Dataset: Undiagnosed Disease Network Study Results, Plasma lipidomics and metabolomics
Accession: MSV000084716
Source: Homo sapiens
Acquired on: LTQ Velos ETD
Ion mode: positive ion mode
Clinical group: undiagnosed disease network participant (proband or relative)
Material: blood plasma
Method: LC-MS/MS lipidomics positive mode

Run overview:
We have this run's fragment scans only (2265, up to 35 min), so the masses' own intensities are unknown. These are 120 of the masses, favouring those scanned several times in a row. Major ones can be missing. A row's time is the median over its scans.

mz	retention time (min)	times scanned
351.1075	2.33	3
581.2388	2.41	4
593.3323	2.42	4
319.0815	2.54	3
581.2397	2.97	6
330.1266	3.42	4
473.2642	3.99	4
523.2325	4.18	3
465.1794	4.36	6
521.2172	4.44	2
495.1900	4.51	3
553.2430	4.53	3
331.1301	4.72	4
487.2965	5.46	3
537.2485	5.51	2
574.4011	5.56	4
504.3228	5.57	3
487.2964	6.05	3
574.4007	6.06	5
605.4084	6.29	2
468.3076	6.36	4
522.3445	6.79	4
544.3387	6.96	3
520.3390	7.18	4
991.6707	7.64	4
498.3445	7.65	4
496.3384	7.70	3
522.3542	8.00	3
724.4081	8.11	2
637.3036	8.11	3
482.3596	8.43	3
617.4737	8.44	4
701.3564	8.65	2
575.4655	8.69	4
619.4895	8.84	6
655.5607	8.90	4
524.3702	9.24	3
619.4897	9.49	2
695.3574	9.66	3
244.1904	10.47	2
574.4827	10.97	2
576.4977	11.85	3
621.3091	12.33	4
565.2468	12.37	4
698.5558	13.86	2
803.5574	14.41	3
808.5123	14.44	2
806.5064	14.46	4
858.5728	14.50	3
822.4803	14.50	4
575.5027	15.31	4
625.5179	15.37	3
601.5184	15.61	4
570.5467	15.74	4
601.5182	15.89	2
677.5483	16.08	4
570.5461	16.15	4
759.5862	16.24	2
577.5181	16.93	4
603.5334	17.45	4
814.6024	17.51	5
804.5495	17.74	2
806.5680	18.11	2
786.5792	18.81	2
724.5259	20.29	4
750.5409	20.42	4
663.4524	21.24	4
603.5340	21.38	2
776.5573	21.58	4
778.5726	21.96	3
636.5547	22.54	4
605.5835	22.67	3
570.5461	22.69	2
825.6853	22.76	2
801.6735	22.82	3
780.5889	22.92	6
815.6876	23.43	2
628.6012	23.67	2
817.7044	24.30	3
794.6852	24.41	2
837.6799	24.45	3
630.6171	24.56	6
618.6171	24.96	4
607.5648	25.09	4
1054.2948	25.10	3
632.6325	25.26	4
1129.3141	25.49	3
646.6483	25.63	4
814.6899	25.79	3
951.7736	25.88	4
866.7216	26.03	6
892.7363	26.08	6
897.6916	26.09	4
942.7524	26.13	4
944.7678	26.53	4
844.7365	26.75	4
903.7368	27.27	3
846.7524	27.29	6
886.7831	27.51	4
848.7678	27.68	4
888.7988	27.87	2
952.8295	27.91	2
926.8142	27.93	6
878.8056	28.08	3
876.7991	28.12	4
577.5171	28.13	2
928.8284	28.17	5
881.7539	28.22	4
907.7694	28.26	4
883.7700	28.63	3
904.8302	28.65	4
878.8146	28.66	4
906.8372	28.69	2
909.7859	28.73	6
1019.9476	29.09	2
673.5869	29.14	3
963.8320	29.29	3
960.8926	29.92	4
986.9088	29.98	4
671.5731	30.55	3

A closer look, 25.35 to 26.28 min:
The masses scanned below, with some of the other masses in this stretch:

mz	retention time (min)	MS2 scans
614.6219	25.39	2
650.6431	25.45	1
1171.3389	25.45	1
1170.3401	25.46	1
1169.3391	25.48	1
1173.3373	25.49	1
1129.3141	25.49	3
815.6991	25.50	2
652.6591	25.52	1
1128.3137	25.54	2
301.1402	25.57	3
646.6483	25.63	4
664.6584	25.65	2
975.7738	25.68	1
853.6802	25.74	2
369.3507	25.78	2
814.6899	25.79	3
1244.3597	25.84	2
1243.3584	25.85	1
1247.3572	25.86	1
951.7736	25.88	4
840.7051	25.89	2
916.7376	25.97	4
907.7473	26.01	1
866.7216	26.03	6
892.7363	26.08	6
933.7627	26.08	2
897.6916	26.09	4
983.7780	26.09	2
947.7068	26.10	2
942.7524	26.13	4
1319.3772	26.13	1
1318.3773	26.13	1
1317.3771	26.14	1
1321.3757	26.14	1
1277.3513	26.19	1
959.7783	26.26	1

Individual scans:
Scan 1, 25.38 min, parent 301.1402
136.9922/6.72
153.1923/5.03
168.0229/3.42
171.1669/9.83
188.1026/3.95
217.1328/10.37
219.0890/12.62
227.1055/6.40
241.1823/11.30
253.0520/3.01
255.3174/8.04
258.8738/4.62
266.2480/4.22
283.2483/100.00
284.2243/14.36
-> Ion formula probably C16H22NaO4+. This scan alone may not settle the call. Much of the strong signal is not assigned to this ion.

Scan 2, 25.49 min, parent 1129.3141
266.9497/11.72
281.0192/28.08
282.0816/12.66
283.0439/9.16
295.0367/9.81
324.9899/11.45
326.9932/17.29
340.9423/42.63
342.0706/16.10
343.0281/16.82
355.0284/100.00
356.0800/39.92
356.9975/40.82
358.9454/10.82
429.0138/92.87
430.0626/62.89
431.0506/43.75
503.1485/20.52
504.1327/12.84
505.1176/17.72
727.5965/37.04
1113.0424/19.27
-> Reads as siloxane background ion. This scan alone may not settle the call.

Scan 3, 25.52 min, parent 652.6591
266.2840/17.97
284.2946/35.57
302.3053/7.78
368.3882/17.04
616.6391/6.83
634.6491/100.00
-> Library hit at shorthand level: Cer 42:0;O2 | C42H85NO3 | [M+H]+.
Peak assignments: m/z 266.2840 C18H36N+; m/z 284.2946 C18H38NO+; m/z 302.3053 C18H40NO2+; m/z 368.3882 C24H50NO+; m/z 616.6391 C42H82NO+ (2 H2O lost); m/z 634.6491 C42H84NO2+ (H2O lost)

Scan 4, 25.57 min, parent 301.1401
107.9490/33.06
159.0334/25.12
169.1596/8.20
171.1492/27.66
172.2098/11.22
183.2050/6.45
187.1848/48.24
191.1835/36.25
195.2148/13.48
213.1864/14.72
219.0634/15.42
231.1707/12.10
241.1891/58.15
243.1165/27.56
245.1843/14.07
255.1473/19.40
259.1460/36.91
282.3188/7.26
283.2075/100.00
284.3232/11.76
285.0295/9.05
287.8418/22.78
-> Ion formula probably C16H22NaO4+. This scan alone may not settle the call. Much of the strong signal is not assigned to this ion.

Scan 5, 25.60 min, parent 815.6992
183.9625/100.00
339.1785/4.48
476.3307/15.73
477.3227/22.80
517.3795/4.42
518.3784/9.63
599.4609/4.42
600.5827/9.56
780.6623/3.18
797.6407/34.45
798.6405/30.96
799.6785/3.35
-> Ion formula probably C47H96N2O6P+. Much of the strong signal is not assigned to this ion.

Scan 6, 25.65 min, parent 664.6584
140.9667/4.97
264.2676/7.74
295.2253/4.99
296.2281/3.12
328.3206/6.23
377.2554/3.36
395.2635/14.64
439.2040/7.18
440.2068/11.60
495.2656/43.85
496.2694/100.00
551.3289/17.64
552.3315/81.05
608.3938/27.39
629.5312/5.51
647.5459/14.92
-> Ion formula probably C43H86NO3+. Much of the strong signal is not assigned to this ion.

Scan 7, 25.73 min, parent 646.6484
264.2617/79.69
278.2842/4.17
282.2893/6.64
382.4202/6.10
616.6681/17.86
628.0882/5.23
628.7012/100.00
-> Composition C43H84NO2+; not identified further. This scan alone may not settle the call. Much of the strong signal is not assigned to this ion.

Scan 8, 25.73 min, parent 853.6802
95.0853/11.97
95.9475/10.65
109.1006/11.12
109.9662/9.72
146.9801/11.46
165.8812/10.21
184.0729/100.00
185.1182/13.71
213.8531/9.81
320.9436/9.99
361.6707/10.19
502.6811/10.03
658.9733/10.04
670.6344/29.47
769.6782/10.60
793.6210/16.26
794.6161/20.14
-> Fragments with one fitting formula: 109.1006 C8H13+, 95.0853 C7H11+.

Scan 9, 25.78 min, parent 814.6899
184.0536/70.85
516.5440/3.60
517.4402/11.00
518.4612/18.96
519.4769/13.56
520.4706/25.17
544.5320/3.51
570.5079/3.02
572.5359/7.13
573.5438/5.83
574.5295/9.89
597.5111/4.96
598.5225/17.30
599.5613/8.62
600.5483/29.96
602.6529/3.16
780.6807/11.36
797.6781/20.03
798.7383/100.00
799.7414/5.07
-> Ion formula probably C51H92NO6+.

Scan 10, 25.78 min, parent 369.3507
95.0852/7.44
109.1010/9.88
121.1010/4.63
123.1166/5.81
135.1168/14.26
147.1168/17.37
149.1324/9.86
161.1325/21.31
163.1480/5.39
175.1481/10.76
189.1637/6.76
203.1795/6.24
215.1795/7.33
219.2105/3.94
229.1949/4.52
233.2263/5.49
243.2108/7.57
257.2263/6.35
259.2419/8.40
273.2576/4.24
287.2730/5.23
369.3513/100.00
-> Composition C27H45+; not identified further. Class: Steroids and steroid derivatives.
Peak assignments: m/z 95.0852 C7H11+; m/z 109.1010 C8H13+; m/z 121.1010 C9H13+; m/z 123.1166 C9H15+; m/z 135.1168 C10H15+; m/z 147.1168 C11H15+; m/z 149.1324 C11H17+; m/z 161.1325 C12H17+; m/z 163.1480 C12H19+; m/z 175.1481 C13H19+; m/z 189.1637 C14H21+; m/z 203.1795 C15H23+; m/z 215.1795 C16H23+; m/z 219.2105 C16H27+; m/z 229.1949 C17H25+; m/z 233.2263 C17H29+; m/z 243.2108 C18H27+; m/z 257.2263 C19H29+; m/z 259.2419 C19H31+; m/z 273.2576 C20H33+ (C7H12 lost); m/z 287.2730 C21H35+ (C6H10 lost); m/z 369.3513 C27H45+ (precursor)

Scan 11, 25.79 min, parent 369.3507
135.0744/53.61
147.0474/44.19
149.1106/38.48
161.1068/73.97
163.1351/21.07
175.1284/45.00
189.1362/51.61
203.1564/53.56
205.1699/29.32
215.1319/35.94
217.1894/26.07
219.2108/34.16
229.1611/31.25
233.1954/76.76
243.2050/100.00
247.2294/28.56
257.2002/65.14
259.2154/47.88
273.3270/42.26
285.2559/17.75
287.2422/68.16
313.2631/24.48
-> Ion formula probably C27H45+. This scan alone may not settle the call. Much of the strong signal is not assigned to this ion.

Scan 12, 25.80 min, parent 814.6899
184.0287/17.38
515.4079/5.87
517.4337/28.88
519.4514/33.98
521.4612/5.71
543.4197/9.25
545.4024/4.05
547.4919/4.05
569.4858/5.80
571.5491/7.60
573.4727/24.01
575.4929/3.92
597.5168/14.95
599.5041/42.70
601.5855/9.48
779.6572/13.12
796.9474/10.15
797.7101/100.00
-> Ion formula probably C51H92NO6+.

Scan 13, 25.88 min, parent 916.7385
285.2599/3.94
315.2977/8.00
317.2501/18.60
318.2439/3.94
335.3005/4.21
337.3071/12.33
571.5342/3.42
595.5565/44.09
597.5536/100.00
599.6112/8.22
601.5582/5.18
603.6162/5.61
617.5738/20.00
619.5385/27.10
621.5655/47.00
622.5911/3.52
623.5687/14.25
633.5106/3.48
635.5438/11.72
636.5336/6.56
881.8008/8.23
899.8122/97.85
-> Ion formula probably C59H98NO6+.

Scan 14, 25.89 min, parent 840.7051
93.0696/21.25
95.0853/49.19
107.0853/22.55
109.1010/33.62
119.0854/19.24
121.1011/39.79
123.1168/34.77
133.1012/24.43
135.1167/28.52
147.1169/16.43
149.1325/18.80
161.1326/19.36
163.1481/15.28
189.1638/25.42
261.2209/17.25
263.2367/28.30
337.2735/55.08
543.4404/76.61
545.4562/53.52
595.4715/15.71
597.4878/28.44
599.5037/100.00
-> [M+NH4]+ of TG 50:6, C53H90O6 (rule-based lipid annotation). Sum composition; the individual chains are not resolved.
Peak assignments: m/z 93.0696 C7H9+; m/z 95.0853 C7H11+; m/z 107.0853 C8H11+; m/z 109.1010 C8H13+; m/z 119.0854 C9H11+; m/z 121.1011 C9H13+; m/z 123.1168 C9H15+; m/z 133.1012 C10H13+; m/z 135.1167 C10H15+; m/z 147.1169 C11H15+; m/z 149.1325 C11H17+; m/z 161.1326 C12H17+; m/z 163.1481 C12H19+; m/z 189.1638 C14H21+; m/z 261.2209 C18H29O+; m/z 263.2367 C18H31O+; m/z 337.2735 C21H37O3+; m/z 543.4404 C35H59O4+; m/z 545.4562 C35H61O4+; m/z 595.4715 C39H63O4+; m/z 597.4878 C39H65O4+; m/z 599.5037 C39H67O4+

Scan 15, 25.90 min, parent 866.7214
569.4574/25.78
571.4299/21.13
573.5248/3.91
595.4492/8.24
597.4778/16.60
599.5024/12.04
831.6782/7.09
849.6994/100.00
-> [M+NH4]+ of TG 52:7, C55H92O6 (rule-based lipid annotation). Sum composition; the individual chains are not resolved.
Peak assignments: m/z 569.4574 C37H61O4+; m/z 599.5024 C39H67O4+; m/z 849.6994 C55H93O6+ (NH3 lost)

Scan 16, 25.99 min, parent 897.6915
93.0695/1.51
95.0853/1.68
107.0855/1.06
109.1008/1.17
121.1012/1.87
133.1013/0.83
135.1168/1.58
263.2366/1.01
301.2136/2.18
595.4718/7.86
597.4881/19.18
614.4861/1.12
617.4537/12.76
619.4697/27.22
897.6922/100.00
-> C57H94NaO6+; most likely C57H94O6 as [M+Na]+. No structure assigned.
Peak assignments: m/z 93.0695 C7H9+; m/z 95.0853 C7H11+; m/z 109.1008 C8H13+; m/z 121.1012 C9H13+; m/z 135.1168 C10H15+; m/z 301.2136 C18H30NaO2+; m/z 595.4718 C39H63O4+; m/z 597.4881 C39H65O4+; m/z 897.6922 C57H94NaO6+ (precursor)

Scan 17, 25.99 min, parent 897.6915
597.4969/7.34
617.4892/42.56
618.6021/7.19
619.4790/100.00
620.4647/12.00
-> Composition C57H94NaO6+; not identified further. This scan alone may not settle the call.

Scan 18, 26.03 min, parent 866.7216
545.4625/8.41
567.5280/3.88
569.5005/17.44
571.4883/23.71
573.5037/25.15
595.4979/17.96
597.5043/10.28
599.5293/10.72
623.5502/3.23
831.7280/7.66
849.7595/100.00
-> Ion formula probably C55H96NO6+. This scan alone may not settle the call.

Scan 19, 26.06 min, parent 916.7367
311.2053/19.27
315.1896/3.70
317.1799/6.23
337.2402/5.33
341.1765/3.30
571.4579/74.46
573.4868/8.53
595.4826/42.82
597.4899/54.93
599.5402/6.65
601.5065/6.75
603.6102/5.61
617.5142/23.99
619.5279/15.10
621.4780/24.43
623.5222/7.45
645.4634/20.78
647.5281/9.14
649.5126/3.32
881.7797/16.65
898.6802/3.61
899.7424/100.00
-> Ion formula probably C59H98NO6+. Class: Glycerolipids.
Peak assignments: m/z 571.4579 C36H61NO4+•; m/z 573.4868 C37H65O4+; m/z 595.4826 C35H65NO6+•; m/z 597.4899 C42H63NO+•; m/z 599.5402 C40H71O3+; m/z 617.5142 C39H69O5+; m/z 619.5279 C39H71O5+; m/z 623.5222 C38H71O6+

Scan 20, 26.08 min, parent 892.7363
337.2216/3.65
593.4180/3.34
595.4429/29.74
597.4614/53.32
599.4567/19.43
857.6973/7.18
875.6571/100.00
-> Appears at about the same time as scan 16, and together they fit one molecule, C57H94O6, as [M+Na]+ there and [M+NH4]+ here. The ion is then C57H98NO6+.

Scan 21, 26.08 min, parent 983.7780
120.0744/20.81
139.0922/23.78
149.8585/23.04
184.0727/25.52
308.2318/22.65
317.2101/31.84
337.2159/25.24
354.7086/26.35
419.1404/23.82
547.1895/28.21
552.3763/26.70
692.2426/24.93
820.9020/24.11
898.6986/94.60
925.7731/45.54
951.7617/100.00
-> Ion formula probably C63H103N2O6+. Another ion of the same compound would help confirm this.

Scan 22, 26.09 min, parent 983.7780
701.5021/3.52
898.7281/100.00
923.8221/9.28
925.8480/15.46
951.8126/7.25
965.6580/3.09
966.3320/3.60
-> Ion formula probably C63H103N2O6+. Another ion of the same compound would help confirm this.
Peak assignments: m/z 898.7281 C59H96NO5+ (C4H7NO lost)

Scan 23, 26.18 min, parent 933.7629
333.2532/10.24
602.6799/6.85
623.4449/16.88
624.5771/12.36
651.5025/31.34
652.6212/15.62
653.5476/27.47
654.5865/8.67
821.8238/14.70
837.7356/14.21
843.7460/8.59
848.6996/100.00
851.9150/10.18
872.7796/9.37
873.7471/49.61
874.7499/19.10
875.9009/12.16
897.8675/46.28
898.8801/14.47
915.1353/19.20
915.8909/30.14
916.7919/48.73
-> Ion formula probably C59H101N2O6+. Another ion of the same compound would help confirm this.
Peak assignments: m/z 333.2532 C20H33N2O2+; m/z 652.6212 C41H82NO4+; m/z 873.7471 C57H97N2O4+ (C2H4O2 lost)

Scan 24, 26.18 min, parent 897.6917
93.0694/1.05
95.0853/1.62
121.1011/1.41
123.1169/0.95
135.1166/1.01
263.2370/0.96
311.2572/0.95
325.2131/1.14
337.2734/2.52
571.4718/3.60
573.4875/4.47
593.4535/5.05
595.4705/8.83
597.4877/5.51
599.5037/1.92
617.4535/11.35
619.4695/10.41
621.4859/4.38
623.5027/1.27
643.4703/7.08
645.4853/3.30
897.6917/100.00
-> Ion formula probably C57H94NaO6+.
Peak assignments: m/z 93.0694 C7H9+; m/z 95.0853 C7H11+; m/z 121.1011 C9H13+; m/z 123.1169 C9H15+; m/z 135.1166 C10H15+; m/z 263.2370 C18H31O+; m/z 311.2572 C19H35O3+; m/z 325.2131 C20H30NaO2+; m/z 337.2734 C21H37O3+; m/z 571.4718 C37H63O4+; m/z 573.4875 C37H65O4+; m/z 597.4877 C39H65O4+; m/z 599.5037 C39H67O4+; m/z 897.6917 C57H94NaO6+ (precursor)

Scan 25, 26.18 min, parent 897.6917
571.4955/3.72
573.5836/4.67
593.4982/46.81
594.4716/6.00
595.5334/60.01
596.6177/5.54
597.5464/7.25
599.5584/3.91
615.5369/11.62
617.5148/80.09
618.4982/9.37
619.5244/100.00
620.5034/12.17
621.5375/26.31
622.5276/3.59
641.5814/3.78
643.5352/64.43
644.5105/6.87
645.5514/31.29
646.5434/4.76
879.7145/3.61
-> Composition C57H94NaO6+; not identified further. This scan alone may not settle the call.

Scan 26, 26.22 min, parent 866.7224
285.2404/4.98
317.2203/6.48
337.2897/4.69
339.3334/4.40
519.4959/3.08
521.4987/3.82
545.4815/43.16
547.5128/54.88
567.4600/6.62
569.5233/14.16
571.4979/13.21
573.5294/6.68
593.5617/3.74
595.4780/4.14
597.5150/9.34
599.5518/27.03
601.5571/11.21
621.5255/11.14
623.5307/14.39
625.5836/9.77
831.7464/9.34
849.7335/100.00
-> Ion formula probably C55H96NO6+. Class: Glycerolipids.
Peak assignments: m/z 337.2897 C25H37+; m/z 545.4815 C35H63NO3+•; m/z 547.5128 C39H65N+•; m/z 567.4600 C34H63O6+; m/z 599.5518 C44H71+; m/z 621.5255 C42H69O3+

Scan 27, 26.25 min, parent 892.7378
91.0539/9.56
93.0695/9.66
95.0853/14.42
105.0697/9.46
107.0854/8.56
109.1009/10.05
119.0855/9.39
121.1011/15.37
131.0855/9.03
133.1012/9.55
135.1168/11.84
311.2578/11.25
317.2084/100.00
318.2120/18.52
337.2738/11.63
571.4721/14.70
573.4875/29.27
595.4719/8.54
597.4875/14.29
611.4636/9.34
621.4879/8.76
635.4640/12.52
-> This mass peaks at the same time as that of scan 16, and the two masses fit one molecule, C57H94O6, as [M+Na]+ there and [M+NH4]+ here. So this ion is probably C57H98NO6+.
Peak assignments: m/z 91.0539 C7H7+; m/z 93.0695 C7H9+; m/z 95.0853 C7H11+; m/z 105.0697 C8H9+; m/z 107.0854 C8H11+; m/z 109.1009 C8H13+; m/z 119.0855 C9H11+; m/z 121.1011 C9H13+; m/z 131.0855 C10H11+; m/z 133.1012 C10H13+; m/z 135.1168 C10H15+; m/z 311.2578 C19H35O3+; m/z 337.2738 C21H37O3+; m/z 571.4721 C37H63O4+; m/z 573.4875 C37H65O4+; m/z 595.4719 C39H63O4+; m/z 597.4875 C39H65O4+; m/z 621.4879 C41H65O4+; m/z 635.4640 C41H63O5+

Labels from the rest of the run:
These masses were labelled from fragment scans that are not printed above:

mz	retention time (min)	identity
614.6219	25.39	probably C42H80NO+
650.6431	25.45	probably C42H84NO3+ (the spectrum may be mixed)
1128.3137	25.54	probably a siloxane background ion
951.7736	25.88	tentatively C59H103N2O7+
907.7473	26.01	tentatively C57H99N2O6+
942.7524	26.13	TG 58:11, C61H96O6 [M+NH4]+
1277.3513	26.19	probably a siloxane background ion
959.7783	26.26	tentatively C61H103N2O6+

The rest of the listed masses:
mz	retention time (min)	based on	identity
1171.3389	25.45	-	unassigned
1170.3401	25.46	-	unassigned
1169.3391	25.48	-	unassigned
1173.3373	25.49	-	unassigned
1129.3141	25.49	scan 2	probably a siloxane background ion
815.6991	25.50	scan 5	tentatively C47H96N2O6P+ (the spectrum may be mixed)
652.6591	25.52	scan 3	putatively Cer 42:0;O2, C42H85NO3 [M+H]+
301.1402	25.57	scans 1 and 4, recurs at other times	tentatively C16H22NaO4+ (the spectrum may be mixed) (perhaps background, or a peak's tail)
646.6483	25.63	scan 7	probably C43H84NO2+ (the spectrum may be mixed)
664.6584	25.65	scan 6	tentatively C43H86NO3+ (the spectrum may be mixed)
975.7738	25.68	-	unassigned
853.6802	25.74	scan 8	unassigned
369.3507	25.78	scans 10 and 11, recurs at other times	C27H45+ (perhaps background, or a peak's tail)
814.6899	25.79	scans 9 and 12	tentatively C51H92NO6+
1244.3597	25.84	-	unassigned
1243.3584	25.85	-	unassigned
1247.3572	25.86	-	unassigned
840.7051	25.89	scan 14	TG 50:6, C53H90O6 [M+NH4]+
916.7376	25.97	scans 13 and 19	tentatively C59H98NO6+
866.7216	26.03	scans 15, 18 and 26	TG 52:7, C55H92O6 [M+NH4]+
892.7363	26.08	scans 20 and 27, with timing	probably [M+NH4]+ of the molecule that gives 897.6916 (C57H94O6)
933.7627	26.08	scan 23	tentatively C59H101N2O6+
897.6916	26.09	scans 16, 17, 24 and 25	probably C57H94O6 [M+Na]+
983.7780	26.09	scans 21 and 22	tentatively C63H103N2O6+
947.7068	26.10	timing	probably [M+Na]+ of the molecule that gives 942.7524 (TG 58:11)
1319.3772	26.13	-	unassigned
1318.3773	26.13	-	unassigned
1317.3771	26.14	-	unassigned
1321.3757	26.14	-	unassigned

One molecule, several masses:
- At 26.09 min, 2 masses probably come from one molecule, C57H94O6: 897.6916 [M+Na]+ and 892.7363 [M+NH4]+.
- At 26.13 min, 2 masses probably come from one molecule, TG 58:11 (C61H96O6): 942.7524 [M+NH4]+ and 947.7068 [M+Na]+.